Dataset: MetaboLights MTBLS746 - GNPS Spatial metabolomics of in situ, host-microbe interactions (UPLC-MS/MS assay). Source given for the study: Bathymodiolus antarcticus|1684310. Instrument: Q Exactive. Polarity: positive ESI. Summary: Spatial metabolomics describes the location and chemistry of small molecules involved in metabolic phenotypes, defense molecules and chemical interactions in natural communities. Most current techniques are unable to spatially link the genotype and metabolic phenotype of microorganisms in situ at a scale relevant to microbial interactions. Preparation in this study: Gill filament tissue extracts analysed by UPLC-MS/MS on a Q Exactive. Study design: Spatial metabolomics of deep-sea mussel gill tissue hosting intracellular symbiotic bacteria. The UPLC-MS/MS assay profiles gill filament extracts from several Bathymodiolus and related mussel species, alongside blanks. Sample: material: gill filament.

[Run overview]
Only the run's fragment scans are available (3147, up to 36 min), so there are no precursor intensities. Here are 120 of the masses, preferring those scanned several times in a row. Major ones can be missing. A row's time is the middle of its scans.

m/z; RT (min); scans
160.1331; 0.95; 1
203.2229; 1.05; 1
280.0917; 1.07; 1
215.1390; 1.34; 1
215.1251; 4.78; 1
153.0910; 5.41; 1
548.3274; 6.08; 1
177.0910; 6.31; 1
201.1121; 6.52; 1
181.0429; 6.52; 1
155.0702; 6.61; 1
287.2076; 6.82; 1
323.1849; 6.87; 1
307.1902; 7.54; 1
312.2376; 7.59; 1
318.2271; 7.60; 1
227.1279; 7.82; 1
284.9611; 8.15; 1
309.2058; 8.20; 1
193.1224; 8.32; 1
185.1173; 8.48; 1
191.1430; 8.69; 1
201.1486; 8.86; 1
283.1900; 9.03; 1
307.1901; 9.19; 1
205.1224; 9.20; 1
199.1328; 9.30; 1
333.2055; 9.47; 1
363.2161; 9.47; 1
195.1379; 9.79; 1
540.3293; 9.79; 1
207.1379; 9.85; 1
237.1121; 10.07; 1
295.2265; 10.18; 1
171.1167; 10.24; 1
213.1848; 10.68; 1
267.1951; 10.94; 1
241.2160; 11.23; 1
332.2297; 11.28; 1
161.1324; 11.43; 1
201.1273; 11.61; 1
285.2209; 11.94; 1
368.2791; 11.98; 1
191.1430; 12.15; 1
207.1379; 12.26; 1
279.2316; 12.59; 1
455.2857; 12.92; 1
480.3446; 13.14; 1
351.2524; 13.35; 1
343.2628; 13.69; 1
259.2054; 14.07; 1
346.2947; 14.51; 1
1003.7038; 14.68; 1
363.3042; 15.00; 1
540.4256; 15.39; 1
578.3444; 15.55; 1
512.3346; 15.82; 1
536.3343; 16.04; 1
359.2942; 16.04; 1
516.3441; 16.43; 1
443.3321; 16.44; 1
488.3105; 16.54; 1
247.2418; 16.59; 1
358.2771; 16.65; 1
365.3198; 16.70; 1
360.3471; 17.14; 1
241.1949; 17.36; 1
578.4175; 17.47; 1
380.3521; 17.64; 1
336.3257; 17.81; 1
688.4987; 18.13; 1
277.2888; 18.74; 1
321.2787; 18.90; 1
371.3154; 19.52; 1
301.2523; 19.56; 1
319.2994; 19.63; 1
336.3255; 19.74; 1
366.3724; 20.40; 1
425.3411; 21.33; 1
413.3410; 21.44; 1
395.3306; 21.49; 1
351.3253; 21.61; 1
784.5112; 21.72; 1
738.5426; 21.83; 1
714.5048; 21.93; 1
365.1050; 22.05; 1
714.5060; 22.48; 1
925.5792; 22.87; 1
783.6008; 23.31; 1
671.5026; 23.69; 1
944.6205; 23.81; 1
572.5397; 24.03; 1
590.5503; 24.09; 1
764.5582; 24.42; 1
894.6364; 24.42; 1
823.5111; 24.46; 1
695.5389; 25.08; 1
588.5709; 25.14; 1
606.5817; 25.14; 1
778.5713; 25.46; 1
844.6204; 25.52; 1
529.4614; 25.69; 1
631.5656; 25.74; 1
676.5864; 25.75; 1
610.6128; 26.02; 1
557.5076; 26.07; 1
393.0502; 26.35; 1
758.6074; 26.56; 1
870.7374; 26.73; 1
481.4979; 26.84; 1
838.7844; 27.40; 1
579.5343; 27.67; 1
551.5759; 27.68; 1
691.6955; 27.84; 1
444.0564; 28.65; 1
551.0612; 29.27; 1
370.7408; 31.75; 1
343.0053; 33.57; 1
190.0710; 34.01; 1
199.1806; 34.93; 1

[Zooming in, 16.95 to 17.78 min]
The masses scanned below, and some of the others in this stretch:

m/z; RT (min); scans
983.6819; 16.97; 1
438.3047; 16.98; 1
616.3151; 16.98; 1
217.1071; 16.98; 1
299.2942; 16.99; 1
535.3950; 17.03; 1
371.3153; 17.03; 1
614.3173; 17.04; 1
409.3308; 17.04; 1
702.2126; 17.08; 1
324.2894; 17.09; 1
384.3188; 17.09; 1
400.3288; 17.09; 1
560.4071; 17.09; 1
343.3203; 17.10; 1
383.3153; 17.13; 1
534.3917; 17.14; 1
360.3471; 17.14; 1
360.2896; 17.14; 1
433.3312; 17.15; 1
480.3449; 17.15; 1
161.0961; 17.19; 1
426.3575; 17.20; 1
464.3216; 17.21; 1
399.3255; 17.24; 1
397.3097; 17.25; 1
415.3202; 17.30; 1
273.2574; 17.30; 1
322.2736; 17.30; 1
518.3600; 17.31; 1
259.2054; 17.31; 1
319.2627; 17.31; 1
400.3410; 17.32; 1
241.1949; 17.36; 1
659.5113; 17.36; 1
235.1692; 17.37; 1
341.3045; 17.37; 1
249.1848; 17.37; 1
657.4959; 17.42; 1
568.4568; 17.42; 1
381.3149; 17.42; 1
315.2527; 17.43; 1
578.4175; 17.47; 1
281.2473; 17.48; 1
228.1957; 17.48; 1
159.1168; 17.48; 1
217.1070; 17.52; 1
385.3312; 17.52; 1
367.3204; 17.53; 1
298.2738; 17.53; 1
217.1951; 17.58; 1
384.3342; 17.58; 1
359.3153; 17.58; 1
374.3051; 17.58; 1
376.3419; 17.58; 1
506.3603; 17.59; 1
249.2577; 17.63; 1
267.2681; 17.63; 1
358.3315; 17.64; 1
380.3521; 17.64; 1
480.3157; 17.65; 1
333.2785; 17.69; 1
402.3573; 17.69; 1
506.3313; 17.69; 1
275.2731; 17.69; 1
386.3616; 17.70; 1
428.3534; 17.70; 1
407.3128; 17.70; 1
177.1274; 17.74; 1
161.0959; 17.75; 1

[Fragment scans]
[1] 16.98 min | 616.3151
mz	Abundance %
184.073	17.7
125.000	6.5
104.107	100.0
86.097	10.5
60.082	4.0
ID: By mass alone: 104.107 C5H14NO+, 86.097 C5H12N+. Often a marker: 104.107 (choline); isomers are possible. Tentative formulas, best first: C24H51NNaO15+ 0.13.

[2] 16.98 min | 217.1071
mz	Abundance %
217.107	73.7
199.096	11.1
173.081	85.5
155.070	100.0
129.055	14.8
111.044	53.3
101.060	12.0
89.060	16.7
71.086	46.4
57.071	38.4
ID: Ion formula C10H17O5+; adduct and structure open. (p = 0.99).
Fragment ions:
  217.107 = C10H17O5+ precursor
  199.096 = C10H15O4+ (loss of H2O)
  173.081 = C8H13O4+ (loss of C2H4O)
  155.070 = C8H11O3+ (loss of C2H6O2)
  129.055 = C6H9O3+ (loss of C4H8O2)
  111.044 = C6H7O2+
  101.060 = C5H9O2+
  89.060 = C4H9O2+
  71.086 = C5H11+
  57.071 = C4H9+

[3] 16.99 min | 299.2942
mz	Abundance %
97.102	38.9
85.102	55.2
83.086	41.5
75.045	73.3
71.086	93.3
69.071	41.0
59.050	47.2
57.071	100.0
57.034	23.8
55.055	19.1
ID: C19H39O2+; most likely C19H38O2 as [M+H]+. No structure assigned. (p = 0.91). Likely class: Fatty Acyls.
Fragment ions:
  97.102 = C7H13+
  85.102 = C6H13+
  83.086 = C6H11+
  75.045 = C3H7O2+
  71.086 = C5H11+
  69.071 = C5H9+
  59.050 = C3H7O+
  57.071 = C4H9+
  57.034 = C3H5O+
  55.055 = C4H7+

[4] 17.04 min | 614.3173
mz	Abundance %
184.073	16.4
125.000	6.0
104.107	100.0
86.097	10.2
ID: By mass alone: 104.107 C5H14NO+, 86.097 C5H12N+. Often a marker: 104.107 (choline); isomers are possible.

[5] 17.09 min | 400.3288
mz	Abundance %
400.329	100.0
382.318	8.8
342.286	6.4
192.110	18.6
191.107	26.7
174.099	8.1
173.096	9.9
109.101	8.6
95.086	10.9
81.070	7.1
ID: By mass alone: 109.101 C8H13+, 95.086 C7H11+, 81.070 C6H9+.

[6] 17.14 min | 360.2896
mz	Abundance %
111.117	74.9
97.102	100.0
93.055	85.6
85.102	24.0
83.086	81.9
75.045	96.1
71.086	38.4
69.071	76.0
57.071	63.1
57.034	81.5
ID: Ion formula probably C23H38NO2+. (p = 0.79).
Fragment ions:
  111.117 = C8H15+
  97.102 = C7H13+
  85.102 = C6H13+
  83.086 = C6H11+
  75.045 = C3H7O2+
  71.086 = C5H11+
  69.071 = C5H9+
  57.071 = C4H9+
  57.034 = C3H5O+

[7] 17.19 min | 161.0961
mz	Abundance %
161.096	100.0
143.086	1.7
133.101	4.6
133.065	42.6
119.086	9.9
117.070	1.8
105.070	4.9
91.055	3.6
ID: Ion formula C11H13O+; adduct and structure open. (p = 1.00).
Fragment ions:
  161.096 = C11H13O+ precursor
  143.086 = C11H11+ (loss of H2O)
  133.101 = C10H13+ (loss of CO)
  133.065 = C9H9O+ (loss of C2H4)
  119.086 = C9H11+ (loss of C2H2O)
  117.070 = C9H9+ (loss of C2H4O)
  105.070 = C8H9+ (loss of C3H4O)
  91.055 = C7H7+ (loss of C4H6O)

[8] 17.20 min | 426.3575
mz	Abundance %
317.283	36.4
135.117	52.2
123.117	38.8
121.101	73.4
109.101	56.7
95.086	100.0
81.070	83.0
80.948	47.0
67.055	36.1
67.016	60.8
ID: Tentatively the lipid MG 22:3 (C25H44O4, [M+NH4]+). (p = 0.83).
Fragment ions:
  135.117 = C10H15+
  123.117 = C9H15+
  109.101 = C8H13+
  95.086 = C7H11+
  81.070 = C6H9+
  67.055 = C5H7+

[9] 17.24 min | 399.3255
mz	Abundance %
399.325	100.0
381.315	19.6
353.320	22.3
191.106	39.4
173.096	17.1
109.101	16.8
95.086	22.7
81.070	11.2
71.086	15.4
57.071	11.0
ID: Ion formula C27H43O2+; adduct and structure open. (p = 0.99).
Ranked candidates for C27H42O2 [M+H]+:
  CC(C)CCCC(C)C1CCC2C3=C(CCC21C)C1(C)CCC(=O)C2OC21CC3, p=0.07
  7-Oxo-cholestenone, CC(C)CCCC(C)C1CCC2C3C(=O)C=C4CC(=O)CCC4(C)C3CCC12C, p=0.03
  CC(C)CCCC(C)C1CCC2C3=CC(=O)C4CC(=O)CCC4(C)C3CCC21C (in silico), p=0.03
  not listed, p=0.87
Fragment ions:
  399.325 = C27H43O2+ precursor
  381.315 = C27H41O+ (loss of H2O)
  191.106 = C12H15O2+
  173.096 = C12H13O+
  109.101 = C8H13+
  95.086 = C7H11+
  81.070 = C6H9+
  71.086 = C5H11+
  57.071 = C4H9+

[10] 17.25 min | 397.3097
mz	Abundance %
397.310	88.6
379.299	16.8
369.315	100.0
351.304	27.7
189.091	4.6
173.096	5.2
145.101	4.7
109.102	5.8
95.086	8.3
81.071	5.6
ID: Ion formula C27H41O2+; adduct and structure open.

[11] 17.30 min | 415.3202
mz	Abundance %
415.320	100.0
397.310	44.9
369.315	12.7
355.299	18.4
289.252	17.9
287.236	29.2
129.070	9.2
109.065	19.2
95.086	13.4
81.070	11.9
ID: Ion formula C27H43O3+; adduct and structure open. (p = 0.96).
Fragment ions:
  415.320 = C27H43O3+ precursor
  129.070 = C10H9+
  109.065 = C7H9O+
  95.086 = C7H11+
  81.070 = C6H9+

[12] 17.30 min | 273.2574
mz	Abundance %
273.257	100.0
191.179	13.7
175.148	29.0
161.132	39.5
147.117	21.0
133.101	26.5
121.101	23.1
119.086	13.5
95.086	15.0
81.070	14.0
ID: Ion formula C20H33+; adduct and structure open. (p = 1.00).
Fragment ions:
  273.257 = C20H33+ precursor
  191.179 = C14H23+ (loss of C6H10)
  175.148 = C13H19+ (loss of C7H14)
  161.132 = C12H17+
  147.117 = C11H15+
  133.101 = C10H13+
  119.086 = C9H11+
  95.086 = C7H11+
  81.070 = C6H9+

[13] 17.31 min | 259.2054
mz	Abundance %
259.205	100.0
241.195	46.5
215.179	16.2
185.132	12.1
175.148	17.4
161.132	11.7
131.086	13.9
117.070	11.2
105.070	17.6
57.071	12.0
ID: Ion formula C18H27O+; adduct and structure open. (p = 1.00). Likely class: Fatty Acyls.
Fragment ions:
  259.205 = C18H27O+ precursor
  241.195 = C18H25+ (loss of H2O)
  215.179 = C16H23+ (loss of C2H4O)
  185.132 = C14H17+ (loss of C4H10O)
  175.148 = C13H19+ (loss of C5H8O)
  161.132 = C12H17+ (loss of C6H10O)
  131.086 = C10H11+
  117.070 = C9H9+
  105.070 = C8H9+
  57.071 = C4H9+

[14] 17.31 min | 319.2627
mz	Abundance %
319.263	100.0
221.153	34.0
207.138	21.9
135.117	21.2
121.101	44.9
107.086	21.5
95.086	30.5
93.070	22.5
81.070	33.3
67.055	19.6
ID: Ion formula C21H35O2+; adduct and structure open. (p = 1.00).
Fragment ions:
  319.263 = C21H35O2+ precursor
  221.153 = C14H21O2+ (loss of C7H14)
  207.138 = C13H19O2+
  135.117 = C10H15+
  107.086 = C8H11+
  95.086 = C7H11+
  93.070 = C7H9+
  81.070 = C6H9+
  67.055 = C5H7+

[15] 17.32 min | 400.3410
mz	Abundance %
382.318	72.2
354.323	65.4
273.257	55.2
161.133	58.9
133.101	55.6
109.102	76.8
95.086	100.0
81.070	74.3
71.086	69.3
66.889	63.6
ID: Tentatively the lipid MG 20:2 (C23H42O4, [M+NH4]+). (p = 0.87).
Fragment ions:
  161.133 = C12H17+
  133.101 = C10H13+
  109.102 = C8H13+
  95.086 = C7H11+
  81.070 = C6H9+
  71.086 = C5H11+

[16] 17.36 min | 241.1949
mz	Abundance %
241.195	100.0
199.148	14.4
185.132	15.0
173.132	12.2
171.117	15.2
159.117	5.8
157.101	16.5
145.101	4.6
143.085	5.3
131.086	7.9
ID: Ion formula C18H25+; adduct and structure open. (p = 0.99).
Fragment ions:
  241.195 = C18H25+ precursor
  199.148 = C15H19+ (loss of C3H6)
  185.132 = C14H17+ (loss of C4H8)
  173.132 = C13H17+ (loss of C5H8)
  171.117 = C13H15+ (loss of C5H10)
  159.117 = C12H15+ (loss of C6H10)
  157.101 = C12H13+ (loss of C6H12)
  145.101 = C11H13+ (loss of C7H12)
  143.085 = C11H11+ (loss of C7H14)
  131.086 = C10H11+

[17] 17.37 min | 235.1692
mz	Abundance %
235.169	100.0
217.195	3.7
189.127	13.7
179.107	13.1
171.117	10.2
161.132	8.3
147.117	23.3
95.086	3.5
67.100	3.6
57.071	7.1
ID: Ion formula C15H23O2+; adduct and structure open. (p = 1.00).
Fragment ions:
  235.169 = C15H23O2+ precursor
  189.127 = C13H17O+ (loss of C2H6O)
  179.107 = C11H15O2+ (loss of C4H8)
  171.117 = C13H15+
  161.132 = C12H17+ (loss of C3H6O2)
  147.117 = C11H15+ (loss of C4H8O2)
  95.086 = C7H11+
  57.071 = C4H9+

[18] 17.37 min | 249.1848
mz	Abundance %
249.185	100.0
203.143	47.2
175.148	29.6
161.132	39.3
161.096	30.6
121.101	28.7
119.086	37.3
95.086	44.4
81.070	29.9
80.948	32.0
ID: C16H25O2+; most likely C16H24O2 as [M+H]+. No structure assigned. (p = 0.76).
Fragment ions:
  249.185 = C16H25O2+ precursor
  203.143 = C14H19O+ (loss of C2H6O)
  175.148 = C13H19+ (loss of C3H6O2)
  161.132 = C12H17+ (loss of C4H8O2)
  161.096 = C11H13O+ (loss of C5H12O)
  119.086 = C9H11+
  95.086 = C7H11+
  81.070 = C6H9+

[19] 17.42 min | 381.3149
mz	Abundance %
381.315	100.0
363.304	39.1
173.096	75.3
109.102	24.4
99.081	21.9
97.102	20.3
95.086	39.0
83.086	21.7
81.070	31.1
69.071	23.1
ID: Ion formula C27H41O+; adduct and structure open. (p = 0.96).
Ranked candidates for C27H44O3 [M+H-2H2O]+:
  CC(C)CCCC(C)C1CCC2C3CC(=O)C4=CC(O)C(O)CC4(C)C3CCC12C, p=0.07
  5alpha,8alpha-epidioxycholest-6-en-3beta-ol, CC(C)CCCC(C)C1CCC2C1(C)CCC1C23C=CC2(CC(O)CCC12C)OO3, p=0.04
  DHCEO, CC(C)CCCC(C)C1CCC2C3=CC(=O)C4(O)CC(O)CCC4(C)C3CCC21C, p=0.03
  not listed, p=0.86
Fragment ions:
  381.315 = C27H41O+ precursor
  173.096 = C12H13O+
  109.102 = C8H13+
  99.081 = C6H11O+
  97.102 = C7H13+
  95.086 = C7H11+
  83.086 = C6H11+
  81.070 = C6H9+
  69.071 = C5H9+

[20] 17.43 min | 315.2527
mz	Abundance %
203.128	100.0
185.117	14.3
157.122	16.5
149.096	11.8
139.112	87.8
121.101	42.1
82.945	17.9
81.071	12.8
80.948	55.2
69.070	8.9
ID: C18H35O4+; most likely C18H34O4 as [M+H]+. No structure assigned. (p = 1.00). Likely class: Fatty Acyls.
Ranked candidates for C18H34O4 [M+H]+:
  Dibutyl sebacate, CCCCOC(=O)CCCCCCCCC(=O)OCCCC, p=0.28
  bis(2-methylpropyl) decanedioate, CC(C)COC(=O)CCCCCCCCC(=O)OCC(C)C, p=0.06
  1-O-butyl 10-O-(2-methylpropyl) decanedioate, CCCCOC(=O)CCCCCCCCC(=O)OCC(C)C, p=0.03
  not listed, p=0.63
Fragment ions:
  203.128 = C10H19O4+
  185.117 = C10H17O3+
  157.122 = C9H17O2+
  149.096 = C10H13O+
  139.112 = C9H15O+
  81.071 = C6H9+
  69.070 = C5H9+

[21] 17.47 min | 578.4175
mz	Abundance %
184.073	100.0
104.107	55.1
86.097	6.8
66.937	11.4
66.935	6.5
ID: LPC 22:1, C30H60NO7P, [M+H]+; lysophosphatidylcholine by its class-specific fragments.
Fragment ions:
  184.073 = C5H15NO4P+
  104.107 = C5H14NO+
  86.097 = C5H12N+

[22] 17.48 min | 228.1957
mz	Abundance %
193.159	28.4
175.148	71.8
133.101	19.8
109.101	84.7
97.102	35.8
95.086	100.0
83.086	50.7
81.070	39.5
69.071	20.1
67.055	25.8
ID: Ion formula C13H26NO2+; adduct and structure open. (p = 1.00). Likely class: Fatty Acyls.
Fragment ions:
  193.159 = C13H21O+ (loss of H2O + NH3)
  175.148 = C13H19+ (loss of 2 H2O + NH3)
  133.101 = C10H13+
  109.101 = C8H13+
  97.102 = C7H13+
  95.086 = C7H11+
  83.086 = C6H11+
  81.070 = C6H9+
  69.071 = C5H9+
  67.055 = C5H7+

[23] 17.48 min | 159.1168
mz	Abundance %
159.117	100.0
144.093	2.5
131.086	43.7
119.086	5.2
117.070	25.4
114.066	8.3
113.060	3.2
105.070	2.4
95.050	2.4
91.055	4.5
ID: Ion formula C12H15+; adduct and structure open. Possibly formed in the source. (p = 0.97).
Fragment ions:
  159.117 = C12H15+ precursor
  131.086 = C10H11+ (loss of C2H4)
  119.086 = C9H11+ (loss of C3H4)
  117.070 = C9H9+ (loss of C3H6)
  105.070 = C8H9+ (loss of C4H6)
  91.055 = C7H7+ (loss of C5H8)

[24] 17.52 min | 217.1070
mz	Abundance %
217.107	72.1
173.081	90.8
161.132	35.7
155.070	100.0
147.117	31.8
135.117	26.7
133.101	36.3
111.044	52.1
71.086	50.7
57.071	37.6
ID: Ion formula probably C10H17O5+. (p = 0.59).
Fragment ions:
  217.107 = C10H17O5+ precursor
  173.081 = C8H13O4+ (loss of C2H4O)
  155.070 = C8H11O3+ (loss of C2H6O2)
  111.044 = C6H7O2+
  71.086 = C5H11+
  57.071 = C4H9+

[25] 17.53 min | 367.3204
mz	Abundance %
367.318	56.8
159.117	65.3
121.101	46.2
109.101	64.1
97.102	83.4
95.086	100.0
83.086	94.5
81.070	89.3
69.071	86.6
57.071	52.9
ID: Precursor ion composition C23H43O3+; no structure assigned.
Fragment ions:
  367.318 = C23H43O3+ precursor
  159.117 = C12H15+
  109.101 = C8H13+
  97.102 = C7H13+
  95.086 = C7H11+
  83.086 = C6H11+
  81.070 = C6H9+
  69.071 = C5H9+
  57.071 = C4H9+

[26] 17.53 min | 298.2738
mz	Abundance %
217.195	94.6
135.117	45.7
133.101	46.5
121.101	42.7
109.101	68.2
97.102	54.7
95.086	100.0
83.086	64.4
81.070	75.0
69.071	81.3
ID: Ion formula C18H36NO2+; adduct and structure open. (p = 1.00).
Fragment ions:
  217.195 = C16H25+
  135.117 = C10H15+
  133.101 = C10H13+
  109.101 = C8H13+
  97.102 = C7H13+
  95.086 = C7H11+
  83.086 = C6H11+
  81.070 = C6H9+
  69.071 = C5H9+

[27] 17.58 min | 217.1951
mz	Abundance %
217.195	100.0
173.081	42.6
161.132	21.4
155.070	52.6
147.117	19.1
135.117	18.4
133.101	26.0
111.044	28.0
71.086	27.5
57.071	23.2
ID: Ion formula probably C16H25+. (p = 0.81).
Fragment ions:
  217.195 = C16H25+ precursor
  161.132 = C12H17+ (loss of C4H8)
  147.117 = C11H15+ (loss of C5H10)
  135.117 = C10H15+ (loss of C6H10)
  133.101 = C10H13+ (loss of C6H12)
  71.086 = C5H11+
  57.071 = C4H9+

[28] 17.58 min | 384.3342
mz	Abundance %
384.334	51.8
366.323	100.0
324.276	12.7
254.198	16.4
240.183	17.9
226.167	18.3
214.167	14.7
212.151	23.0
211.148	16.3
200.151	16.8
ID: Ion formula probably C27H43O+. The selected precursor is its M+1 isotope peak.

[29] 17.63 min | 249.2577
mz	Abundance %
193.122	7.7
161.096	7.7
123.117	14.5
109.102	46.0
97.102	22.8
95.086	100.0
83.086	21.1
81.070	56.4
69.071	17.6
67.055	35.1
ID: Ion formula C18H33+; adduct and structure open. (p = 1.00).
Fragment ions:
  123.117 = C9H15+
  109.102 = C8H13+
  97.102 = C7H13+
  95.086 = C7H11+
  83.086 = C6H11+
  81.070 = C6H9+
  69.071 = C5H9+
  67.055 = C5H7+

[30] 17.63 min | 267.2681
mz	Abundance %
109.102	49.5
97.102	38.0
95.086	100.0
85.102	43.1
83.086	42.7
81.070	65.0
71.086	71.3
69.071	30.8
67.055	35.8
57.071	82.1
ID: Ion formula C18H35O+; adduct and structure open. (p = 1.00). Likely class: Fatty Acyls.
Fragment ions:
  109.102 = C8H13+
  97.102 = C7H13+
  95.086 = C7H11+
  85.102 = C6H13+
  83.086 = C6H11+
  81.070 = C6H9+
  71.086 = C5H11+
  69.071 = C5H9+
  67.055 = C5H7+
  57.071 = C4H9+

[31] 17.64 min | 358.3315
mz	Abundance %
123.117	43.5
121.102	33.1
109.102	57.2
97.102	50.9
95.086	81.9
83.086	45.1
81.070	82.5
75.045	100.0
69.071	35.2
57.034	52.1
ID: C21H44NO3+; most likely C21H40O3 as [M+NH4]+. No structure assigned. (p = 0.82).
Fragment ions:
  123.117 = C9H15+
  109.102 = C8H13+
  97.102 = C7H13+
  95.086 = C7H11+
  83.086 = C6H11+
  81.070 = C6H9+
  75.045 = C3H7O2+
  69.071 = C5H9+
  57.034 = C3H5O+

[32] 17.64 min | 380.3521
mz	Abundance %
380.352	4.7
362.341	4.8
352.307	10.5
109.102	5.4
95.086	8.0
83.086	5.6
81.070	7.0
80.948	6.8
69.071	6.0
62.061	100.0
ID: [M+H]+ of NAE 22:2, C24H45NO2 (rule-based lipid annotation). Double-bond position and branching are not determined.
Fragment ions:
  380.352 = C24H46NO2+ precursor
  109.102 = C8H13+
  95.086 = C7H11+
  83.086 = C6H11+
  81.070 = C6H9+
  69.071 = C5H9+
  62.061 = C2H8NO+

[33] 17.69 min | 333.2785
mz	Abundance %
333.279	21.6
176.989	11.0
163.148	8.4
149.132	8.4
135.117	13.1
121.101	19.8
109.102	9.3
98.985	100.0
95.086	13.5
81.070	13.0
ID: Ion formula C22H37O2+; adduct and structure open. Some main peaks are unassigned, so the spectrum may be mixed.

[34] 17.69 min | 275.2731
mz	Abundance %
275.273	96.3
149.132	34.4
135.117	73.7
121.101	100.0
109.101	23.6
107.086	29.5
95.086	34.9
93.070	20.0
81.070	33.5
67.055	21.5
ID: Ion formula C20H35+; adduct and structure open. (p = 1.00).
Fragment ions:
  275.273 = C20H35+ precursor
  149.132 = C11H17+
  135.117 = C10H15+
  109.101 = C8H13+
  107.086 = C8H11+
  95.086 = C7H11+
  93.070 = C7H9+
  81.070 = C6H9+
  67.055 = C5H7+

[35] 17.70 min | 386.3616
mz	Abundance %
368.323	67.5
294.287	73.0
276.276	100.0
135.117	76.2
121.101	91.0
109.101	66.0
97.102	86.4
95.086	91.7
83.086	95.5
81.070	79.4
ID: By mass alone: 135.117 C10H15+, 109.101 C8H13+, 97.102 C7H13+, 95.086 C7H11+, 83.086 C6H11+, 81.070 C6H9+.

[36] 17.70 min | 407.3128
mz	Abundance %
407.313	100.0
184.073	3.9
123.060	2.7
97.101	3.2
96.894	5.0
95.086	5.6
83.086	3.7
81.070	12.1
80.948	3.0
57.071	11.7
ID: By mass alone: 97.101 C7H13+, 95.086 C7H11+, 83.086 C6H11+, 81.070 C6H9+.

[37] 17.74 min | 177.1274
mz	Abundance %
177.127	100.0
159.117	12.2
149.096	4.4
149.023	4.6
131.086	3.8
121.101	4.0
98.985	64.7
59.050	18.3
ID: Ion formula C12H17O+; adduct and structure open.

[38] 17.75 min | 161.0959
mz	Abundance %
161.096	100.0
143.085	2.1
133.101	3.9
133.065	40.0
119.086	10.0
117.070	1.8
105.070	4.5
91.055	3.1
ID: Ion formula C11H13O+; adduct and structure open. (p = 1.00).
Fragment ions:
  161.096 = C11H13O+ precursor
  143.085 = C11H11+ (loss of H2O)
  133.101 = C10H13+ (loss of CO)
  133.065 = C9H9O+ (loss of C2H4)
  119.086 = C9H11+ (loss of C2H2O)
  117.070 = C9H9+ (loss of C2H4O)
  105.070 = C8H9+ (loss of C3H4O)
  91.055 = C7H7+ (loss of C4H6O)

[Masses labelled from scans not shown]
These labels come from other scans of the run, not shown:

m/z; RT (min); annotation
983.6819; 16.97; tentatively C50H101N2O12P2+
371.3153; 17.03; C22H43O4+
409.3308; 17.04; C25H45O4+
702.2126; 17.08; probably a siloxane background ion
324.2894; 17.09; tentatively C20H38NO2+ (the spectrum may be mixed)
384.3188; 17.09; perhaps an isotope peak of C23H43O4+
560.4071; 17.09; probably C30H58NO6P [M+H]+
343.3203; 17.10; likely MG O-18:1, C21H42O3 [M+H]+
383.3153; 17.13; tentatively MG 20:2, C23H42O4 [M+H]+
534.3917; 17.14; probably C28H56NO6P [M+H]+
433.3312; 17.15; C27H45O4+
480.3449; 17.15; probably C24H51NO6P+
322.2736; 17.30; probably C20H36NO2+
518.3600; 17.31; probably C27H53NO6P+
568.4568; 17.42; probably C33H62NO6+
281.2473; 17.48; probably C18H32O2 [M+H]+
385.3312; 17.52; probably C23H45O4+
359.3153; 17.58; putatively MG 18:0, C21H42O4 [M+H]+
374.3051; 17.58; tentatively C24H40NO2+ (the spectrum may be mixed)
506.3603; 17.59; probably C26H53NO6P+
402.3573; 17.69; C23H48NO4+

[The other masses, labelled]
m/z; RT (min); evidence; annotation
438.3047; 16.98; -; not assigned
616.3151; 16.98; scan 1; not assigned
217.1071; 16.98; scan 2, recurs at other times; C10H17O5+ (perhaps background, or a peak's tail)
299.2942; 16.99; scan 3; probably C19H38O2 [M+H]+
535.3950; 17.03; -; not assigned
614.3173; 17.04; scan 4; not assigned
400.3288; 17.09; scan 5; not assigned
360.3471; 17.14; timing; probably [M+NH4]+ of the molecule that gives 343.3203 (likely MG O-18:1)
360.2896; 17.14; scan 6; tentatively C23H38NO2+
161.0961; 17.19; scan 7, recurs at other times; C11H13O+ (perhaps background, or a peak's tail)
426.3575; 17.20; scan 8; tentatively MG 22:3, C25H44O4 [M+NH4]+
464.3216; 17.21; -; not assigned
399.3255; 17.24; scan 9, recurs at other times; C27H43O2+ (perhaps background, or a peak's tail)
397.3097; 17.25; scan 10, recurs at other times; probably C27H41O2+ (perhaps background, or a peak's tail)
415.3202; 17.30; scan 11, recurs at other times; C27H43O3+ (perhaps background, or a peak's tail)
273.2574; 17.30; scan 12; C20H33+
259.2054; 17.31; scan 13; C18H27O+
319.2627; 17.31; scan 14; C21H35O2+
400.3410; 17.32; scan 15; tentatively MG 20:2, C23H42O4 [M+NH4]+
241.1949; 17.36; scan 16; C18H25+
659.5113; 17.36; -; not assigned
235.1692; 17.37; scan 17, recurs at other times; C15H23O2+ (perhaps background, or a peak's tail)
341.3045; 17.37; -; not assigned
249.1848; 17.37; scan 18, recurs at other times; probably C16H24O2 [M+H]+ (perhaps background, or a peak's tail)
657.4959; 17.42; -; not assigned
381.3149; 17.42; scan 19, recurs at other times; C27H41O+ (perhaps background, or a peak's tail)
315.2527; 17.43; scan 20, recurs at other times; probably C18H34O4 [M+H]+ (perhaps background, or a peak's tail)
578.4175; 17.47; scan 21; LPC 22:1, C30H60NO7P [M+H]+
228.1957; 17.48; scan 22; C13H26NO2+
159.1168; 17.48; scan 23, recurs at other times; C12H15+ (perhaps background, or a peak's tail)
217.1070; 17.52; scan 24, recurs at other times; tentatively C10H17O5+ (perhaps background, or a peak's tail)
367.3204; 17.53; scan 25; C23H43O3+
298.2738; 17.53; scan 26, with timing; probably [M+NH4]+ of the molecule that gives 281.2473 (C18H32O2)
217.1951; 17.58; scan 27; tentatively C16H25+
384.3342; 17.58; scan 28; perhaps an isotope peak of C27H43O+
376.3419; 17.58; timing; probably [M+NH4]+ of the molecule that gives 359.3153 (putatively MG 18:0)
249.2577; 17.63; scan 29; C18H33+
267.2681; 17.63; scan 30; C18H35O+
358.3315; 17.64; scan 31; probably C21H40O3 [M+NH4]+
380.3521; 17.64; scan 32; NAE 22:2, C24H45NO2 [M+H]+
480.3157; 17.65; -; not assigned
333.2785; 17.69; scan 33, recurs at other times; probably C22H37O2+ (the spectrum may be mixed) (perhaps background, or a peak's tail)
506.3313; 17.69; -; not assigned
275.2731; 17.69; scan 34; C20H35+
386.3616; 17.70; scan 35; not assigned
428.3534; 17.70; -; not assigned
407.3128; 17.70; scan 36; not assigned
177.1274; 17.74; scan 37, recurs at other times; probably C12H17O+ (perhaps background, or a peak's tail)
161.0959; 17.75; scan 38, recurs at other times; C11H13O+ (perhaps background, or a peak's tail)

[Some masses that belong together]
- At 17.10 min, 2 masses probably come from one molecule, likely MG O-18:1 (C21H42O3): 343.3203 [M+H]+ and 360.3471 [M+NH4]+.
- At 17.48 min, 2 masses probably come from one molecule, C18H32O2: 281.2473 [M+H]+ and 298.2738 [M+NH4]+.
- At 17.58 min, 2 masses probably come from one molecule, putatively MG 18:0 (C21H42O4): 359.3153 [M+H]+ and 376.3419 [M+NH4]+.